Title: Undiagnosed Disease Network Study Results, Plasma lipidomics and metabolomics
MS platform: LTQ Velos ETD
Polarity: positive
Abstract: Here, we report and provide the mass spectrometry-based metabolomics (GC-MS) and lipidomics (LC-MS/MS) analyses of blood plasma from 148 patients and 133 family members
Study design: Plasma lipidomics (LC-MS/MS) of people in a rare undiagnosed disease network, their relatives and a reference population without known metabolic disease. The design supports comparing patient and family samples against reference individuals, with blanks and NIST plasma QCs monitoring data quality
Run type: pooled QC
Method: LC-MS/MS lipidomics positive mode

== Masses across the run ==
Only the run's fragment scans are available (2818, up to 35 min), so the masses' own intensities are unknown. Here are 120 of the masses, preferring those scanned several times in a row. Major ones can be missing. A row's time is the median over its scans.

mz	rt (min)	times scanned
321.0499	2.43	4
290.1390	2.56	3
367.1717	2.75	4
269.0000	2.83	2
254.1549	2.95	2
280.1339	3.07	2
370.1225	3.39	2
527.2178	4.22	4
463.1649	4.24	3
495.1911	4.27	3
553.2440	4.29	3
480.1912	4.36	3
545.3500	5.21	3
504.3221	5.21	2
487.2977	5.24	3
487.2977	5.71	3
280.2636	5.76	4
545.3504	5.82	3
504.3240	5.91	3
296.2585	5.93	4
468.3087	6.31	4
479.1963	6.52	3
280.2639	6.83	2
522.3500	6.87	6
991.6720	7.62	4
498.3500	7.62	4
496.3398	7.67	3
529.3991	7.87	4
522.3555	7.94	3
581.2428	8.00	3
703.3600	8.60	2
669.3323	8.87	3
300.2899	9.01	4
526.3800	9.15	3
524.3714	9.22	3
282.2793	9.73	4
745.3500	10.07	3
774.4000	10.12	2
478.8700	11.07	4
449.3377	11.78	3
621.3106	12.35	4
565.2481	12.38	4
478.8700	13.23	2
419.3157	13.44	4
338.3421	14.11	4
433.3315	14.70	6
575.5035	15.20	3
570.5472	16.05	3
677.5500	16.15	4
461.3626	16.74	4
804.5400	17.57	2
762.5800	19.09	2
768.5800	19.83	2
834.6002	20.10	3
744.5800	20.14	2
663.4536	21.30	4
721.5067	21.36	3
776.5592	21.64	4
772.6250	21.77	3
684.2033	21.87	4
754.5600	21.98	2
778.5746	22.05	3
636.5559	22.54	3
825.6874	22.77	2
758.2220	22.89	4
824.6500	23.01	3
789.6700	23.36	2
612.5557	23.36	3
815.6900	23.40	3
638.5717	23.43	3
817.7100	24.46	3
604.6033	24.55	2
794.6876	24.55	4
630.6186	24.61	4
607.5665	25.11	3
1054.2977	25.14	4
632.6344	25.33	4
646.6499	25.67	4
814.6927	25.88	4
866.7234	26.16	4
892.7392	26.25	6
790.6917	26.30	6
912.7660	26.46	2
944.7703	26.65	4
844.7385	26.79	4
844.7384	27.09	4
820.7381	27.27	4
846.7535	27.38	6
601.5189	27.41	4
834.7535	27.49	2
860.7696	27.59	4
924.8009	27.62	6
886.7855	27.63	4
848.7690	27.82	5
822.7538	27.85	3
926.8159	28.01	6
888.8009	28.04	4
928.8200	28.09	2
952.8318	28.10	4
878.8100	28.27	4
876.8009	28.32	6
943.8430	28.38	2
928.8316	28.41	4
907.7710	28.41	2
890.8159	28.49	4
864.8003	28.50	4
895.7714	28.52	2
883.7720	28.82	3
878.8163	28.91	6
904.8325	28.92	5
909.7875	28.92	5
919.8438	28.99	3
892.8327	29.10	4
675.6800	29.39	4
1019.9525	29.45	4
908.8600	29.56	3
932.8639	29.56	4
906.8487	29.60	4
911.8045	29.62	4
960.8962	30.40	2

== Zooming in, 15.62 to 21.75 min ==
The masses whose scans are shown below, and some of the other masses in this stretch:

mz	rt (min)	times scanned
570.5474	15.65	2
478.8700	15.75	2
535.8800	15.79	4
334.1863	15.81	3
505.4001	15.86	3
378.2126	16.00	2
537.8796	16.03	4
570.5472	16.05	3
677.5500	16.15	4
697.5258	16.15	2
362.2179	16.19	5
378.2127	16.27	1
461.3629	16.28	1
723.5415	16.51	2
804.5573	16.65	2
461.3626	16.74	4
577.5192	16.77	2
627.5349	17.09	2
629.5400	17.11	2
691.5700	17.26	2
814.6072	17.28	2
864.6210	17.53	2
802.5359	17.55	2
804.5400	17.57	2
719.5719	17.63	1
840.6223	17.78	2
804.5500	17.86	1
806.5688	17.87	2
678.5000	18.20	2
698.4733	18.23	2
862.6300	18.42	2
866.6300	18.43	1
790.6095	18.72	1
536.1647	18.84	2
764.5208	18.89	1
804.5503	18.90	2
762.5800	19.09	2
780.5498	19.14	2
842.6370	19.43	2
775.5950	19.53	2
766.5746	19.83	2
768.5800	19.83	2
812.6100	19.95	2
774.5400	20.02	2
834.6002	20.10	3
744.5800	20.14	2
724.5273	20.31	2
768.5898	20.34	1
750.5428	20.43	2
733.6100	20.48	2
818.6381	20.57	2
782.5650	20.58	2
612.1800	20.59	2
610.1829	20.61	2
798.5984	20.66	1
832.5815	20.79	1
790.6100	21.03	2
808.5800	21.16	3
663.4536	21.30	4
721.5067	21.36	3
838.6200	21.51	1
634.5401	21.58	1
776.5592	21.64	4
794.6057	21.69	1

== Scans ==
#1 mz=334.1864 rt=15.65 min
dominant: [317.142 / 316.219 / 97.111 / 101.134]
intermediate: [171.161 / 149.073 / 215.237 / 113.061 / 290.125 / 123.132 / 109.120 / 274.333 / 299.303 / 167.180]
By mass alone: 171.161 C8H19N4+.

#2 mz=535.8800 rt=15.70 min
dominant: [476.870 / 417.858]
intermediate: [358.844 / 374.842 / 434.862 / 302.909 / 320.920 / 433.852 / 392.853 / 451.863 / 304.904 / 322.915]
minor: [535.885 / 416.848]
Likely inorganic or metal-containing ion. (p = 0.80)

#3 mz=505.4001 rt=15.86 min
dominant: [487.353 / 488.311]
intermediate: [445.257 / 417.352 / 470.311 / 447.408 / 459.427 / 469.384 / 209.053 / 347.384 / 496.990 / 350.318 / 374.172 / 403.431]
Best ion formula, uncertain: C30H53N2O4+. This scan alone may not settle the call.

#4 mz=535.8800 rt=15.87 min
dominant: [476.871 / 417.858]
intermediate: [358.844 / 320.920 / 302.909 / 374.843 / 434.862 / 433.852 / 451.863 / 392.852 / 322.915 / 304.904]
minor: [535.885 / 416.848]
Likely inorganic or metal-containing ion. (p = 0.80)

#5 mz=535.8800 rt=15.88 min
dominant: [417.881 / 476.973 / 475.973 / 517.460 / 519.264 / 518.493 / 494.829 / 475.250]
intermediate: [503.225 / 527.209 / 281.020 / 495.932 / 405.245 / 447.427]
Likely inorganic or metal-containing ion. This scan alone may not settle the call. (p = 0.78)

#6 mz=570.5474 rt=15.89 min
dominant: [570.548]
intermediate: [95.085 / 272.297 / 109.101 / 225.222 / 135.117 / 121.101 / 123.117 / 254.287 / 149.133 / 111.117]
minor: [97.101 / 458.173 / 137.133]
By mass alone: 135.117 C10H15+, 123.117 C9H15+, 121.101 C9H13+, 109.101 C8H13+, 95.085 C7H11+.

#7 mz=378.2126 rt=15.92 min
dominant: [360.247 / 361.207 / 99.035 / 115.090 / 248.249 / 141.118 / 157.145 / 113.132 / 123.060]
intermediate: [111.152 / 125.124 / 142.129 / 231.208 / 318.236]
By mass alone: 157.145 C7H17N4+, 113.132 C8H17+.

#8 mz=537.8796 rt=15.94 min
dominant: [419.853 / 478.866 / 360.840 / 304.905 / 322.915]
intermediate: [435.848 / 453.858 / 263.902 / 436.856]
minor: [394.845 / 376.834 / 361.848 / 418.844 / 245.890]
Likely inorganic or metal-containing ion. (p = 0.80)

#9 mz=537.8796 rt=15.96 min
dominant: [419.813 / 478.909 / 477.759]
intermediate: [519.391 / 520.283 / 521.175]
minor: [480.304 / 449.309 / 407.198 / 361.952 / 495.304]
Likely inorganic or metal-containing ion. This scan alone may not settle the call. (p = 0.78)

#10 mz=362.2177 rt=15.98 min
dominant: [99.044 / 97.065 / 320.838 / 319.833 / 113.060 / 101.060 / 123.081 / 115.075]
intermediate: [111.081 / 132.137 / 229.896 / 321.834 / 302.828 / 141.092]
Likely formula C17H28O7 ([M+NH4]+, ion C17H32NO7+). This scan alone may not settle the call. (p = 0.75)

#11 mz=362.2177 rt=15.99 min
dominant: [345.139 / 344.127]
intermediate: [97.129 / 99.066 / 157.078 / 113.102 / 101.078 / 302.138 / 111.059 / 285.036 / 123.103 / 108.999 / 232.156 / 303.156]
Composition C17H32NO7+; not identified further. This scan alone may not settle the call.

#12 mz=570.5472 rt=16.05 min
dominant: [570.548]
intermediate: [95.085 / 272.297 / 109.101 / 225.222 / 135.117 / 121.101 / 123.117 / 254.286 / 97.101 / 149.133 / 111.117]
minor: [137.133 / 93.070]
By mass alone: 135.117 C10H15+, 123.117 C9H15+, 121.101 C9H13+, 109.101 C8H13+, 95.085 C7H11+.

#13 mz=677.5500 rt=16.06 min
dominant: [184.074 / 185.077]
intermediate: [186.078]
Best ion formula, uncertain: C37H76N2O6P+. What was isolated is the M+2 isotope of that ion. (p = 0.63)

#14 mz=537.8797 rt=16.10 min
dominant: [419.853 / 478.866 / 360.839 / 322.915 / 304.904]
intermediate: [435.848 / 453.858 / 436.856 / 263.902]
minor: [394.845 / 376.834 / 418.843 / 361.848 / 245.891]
Likely inorganic or metal-containing ion. (p = 0.80)

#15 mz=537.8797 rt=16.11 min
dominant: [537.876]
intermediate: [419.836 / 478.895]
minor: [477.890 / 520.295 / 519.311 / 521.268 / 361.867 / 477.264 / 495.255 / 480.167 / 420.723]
Likely inorganic or metal-containing ion. (p = 0.80)

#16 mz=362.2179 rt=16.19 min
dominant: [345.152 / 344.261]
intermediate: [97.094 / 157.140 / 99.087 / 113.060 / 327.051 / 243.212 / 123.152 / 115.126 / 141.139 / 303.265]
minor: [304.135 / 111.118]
Composition C17H32NO7+; not identified further. This scan alone may not settle the call.

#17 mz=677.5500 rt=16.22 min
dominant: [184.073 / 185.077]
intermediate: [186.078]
Best ion formula, uncertain: C37H76N2O6P+. What was isolated is the M+2 isotope of that ion. (p = 0.66)

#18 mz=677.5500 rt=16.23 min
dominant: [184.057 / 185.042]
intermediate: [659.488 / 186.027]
Best ion formula, uncertain: C37H76N2O6P+. What was isolated is the M+2 isotope of that ion.

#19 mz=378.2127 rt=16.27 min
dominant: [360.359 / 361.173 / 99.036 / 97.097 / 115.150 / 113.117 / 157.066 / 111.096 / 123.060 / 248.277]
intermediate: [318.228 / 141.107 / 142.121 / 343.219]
Best ion formula, uncertain: C17H32NO8+. This scan alone may not settle the call.

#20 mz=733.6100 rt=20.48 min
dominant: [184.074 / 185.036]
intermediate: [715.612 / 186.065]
Tentative formulas, best first: C42H86O7P+ 0.33.

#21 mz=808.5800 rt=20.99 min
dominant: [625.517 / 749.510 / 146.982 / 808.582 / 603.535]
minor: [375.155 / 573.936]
Fragments: 749.510 C41H75NaO8P+, 146.982 C2H5NaO4P+. Best ion formula, uncertain: C44H84NNaO8P+. (p = 0.64)

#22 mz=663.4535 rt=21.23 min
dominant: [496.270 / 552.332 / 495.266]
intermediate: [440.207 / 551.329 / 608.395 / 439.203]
[M+H]+ of C42H63O4P, probably Tris(2,4-di-tert-butylphenyl)phosphate, CC(C)(C)c1ccc(OP(=O)(Oc2ccc(C(C)(C)C)cc2C(C)(C)C)Oc2ccc(C(C)(C)C)cc2C(C)(C)C)c(C(C)(C)C)c1.

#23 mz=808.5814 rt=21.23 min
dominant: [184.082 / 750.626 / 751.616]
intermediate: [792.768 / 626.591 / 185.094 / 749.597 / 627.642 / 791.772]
Best ion formula, uncertain: C44H84NNaO8P+. This scan alone may not settle the call. Some main peaks are unassigned, so the spectrum may be mixed.

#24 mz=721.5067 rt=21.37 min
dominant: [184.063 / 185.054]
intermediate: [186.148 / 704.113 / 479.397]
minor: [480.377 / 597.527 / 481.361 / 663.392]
Best ion formula, uncertain: C38H73O12+. This scan alone may not settle the call. Some main peaks are unassigned, so the spectrum may be mixed.

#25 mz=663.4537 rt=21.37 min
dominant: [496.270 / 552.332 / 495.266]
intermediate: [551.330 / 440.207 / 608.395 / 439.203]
[M+H]+ of C42H63O4P, probably Tris(2,4-di-tert-butylphenyl)phosphate, CC(C)(C)c1ccc(OP(=O)(Oc2ccc(C(C)(C)C)cc2C(C)(C)C)Oc2ccc(C(C)(C)C)cc2C(C)(C)C)c(C(C)(C)C)c1.

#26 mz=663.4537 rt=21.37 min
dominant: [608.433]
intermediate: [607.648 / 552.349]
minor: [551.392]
[M+H]+ of C42H63O4P, probably Tris(2,4-di-tert-butylphenyl)phosphate, CC(C)(C)c1ccc(OP(=O)(Oc2ccc(C(C)(C)C)cc2C(C)(C)C)Oc2ccc(C(C)(C)C)cc2C(C)(C)C)c(C(C)(C)C)c1. (p = 0.77). Class: Organic phosphoric acids and derivatives. This scan alone may not settle the call.
Candidates for C42H63O4P [M+H]+, with the chance of each: Tris(2,4-di-tert-butylphenyl)phosphate, CC(C)(C)c1ccc(OP(=O)(Oc2ccc(C(C)(C)C)cc2C(C)(C)C)Oc2ccc(C(C)(C)C)cc2C(C)(C)C)c(C(C)(C)C)c1 0.77; something else 0.23

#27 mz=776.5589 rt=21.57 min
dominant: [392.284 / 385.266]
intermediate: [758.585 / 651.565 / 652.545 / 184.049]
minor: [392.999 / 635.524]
Best ion formula, uncertain: C45H79NO7P+. (p = 0.82) Class: Glycerophospholipids. This scan alone may not settle the call.

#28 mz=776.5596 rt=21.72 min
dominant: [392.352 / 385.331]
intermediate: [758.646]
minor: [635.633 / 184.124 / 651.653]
Best ion formula, uncertain: C45H79NO7P+. (p = 0.60)

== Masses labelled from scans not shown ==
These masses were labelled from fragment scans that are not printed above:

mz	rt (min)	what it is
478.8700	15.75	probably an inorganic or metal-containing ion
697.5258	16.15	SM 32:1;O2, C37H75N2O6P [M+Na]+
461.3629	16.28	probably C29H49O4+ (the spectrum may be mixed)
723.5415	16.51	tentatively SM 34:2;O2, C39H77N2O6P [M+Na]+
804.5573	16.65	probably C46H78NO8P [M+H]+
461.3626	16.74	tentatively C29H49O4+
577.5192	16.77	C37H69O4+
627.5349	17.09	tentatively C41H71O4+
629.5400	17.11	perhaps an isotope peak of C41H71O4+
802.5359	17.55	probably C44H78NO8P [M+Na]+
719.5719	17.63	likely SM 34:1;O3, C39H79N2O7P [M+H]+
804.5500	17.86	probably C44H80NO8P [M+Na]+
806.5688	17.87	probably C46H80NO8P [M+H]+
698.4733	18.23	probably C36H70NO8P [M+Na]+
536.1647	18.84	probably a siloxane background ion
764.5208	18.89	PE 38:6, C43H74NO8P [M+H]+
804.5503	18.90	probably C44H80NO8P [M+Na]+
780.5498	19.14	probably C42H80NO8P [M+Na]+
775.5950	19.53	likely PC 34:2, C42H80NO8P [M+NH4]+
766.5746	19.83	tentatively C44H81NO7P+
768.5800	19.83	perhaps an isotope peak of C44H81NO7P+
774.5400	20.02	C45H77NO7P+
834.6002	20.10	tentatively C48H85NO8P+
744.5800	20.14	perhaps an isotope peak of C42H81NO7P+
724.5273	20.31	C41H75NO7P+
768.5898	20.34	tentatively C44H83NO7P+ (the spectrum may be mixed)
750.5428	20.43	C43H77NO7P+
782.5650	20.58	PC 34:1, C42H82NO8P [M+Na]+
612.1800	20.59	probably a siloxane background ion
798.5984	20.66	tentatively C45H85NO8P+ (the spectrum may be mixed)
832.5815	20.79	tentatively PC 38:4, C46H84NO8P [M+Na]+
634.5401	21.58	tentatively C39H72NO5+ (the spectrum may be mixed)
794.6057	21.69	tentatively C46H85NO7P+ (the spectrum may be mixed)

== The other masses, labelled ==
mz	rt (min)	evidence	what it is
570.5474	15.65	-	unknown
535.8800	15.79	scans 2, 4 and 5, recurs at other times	probably an inorganic or metal-containing ion (perhaps background, or a peak's tail)
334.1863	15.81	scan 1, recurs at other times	unknown (perhaps background, or a peak's tail)
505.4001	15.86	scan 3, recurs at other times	tentatively C30H53N2O4+ (perhaps background, or a peak's tail)
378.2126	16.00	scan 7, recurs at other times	unknown (perhaps background, or a peak's tail)
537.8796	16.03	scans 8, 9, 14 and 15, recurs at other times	probably an inorganic or metal-containing ion (perhaps background, or a peak's tail)
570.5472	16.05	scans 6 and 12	unknown
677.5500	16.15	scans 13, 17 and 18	perhaps an isotope peak of C37H76N2O6P+
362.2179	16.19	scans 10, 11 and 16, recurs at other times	probably C17H28O7 [M+NH4]+ (perhaps background, or a peak's tail)
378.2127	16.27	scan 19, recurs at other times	tentatively C17H32NO8+ (perhaps background, or a peak's tail)
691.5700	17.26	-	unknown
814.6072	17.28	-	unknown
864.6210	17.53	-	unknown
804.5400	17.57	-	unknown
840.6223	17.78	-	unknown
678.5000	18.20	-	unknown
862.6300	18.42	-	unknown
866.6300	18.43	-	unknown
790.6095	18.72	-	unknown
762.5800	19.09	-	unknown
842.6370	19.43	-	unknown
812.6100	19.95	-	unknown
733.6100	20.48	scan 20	unknown
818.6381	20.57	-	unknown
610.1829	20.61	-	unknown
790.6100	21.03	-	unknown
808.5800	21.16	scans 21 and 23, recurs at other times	tentatively C44H84NNaO8P+ (perhaps background, or a peak's tail)
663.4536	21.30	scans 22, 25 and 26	likely Tris(2,4-di-tert-butylphenyl)phosphate, C42H63O4P [M+H]+, usually a lab contaminant
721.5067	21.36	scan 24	tentatively C38H73O12+ (the spectrum may be mixed)
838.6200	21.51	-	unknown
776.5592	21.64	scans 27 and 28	tentatively C45H79NO7P+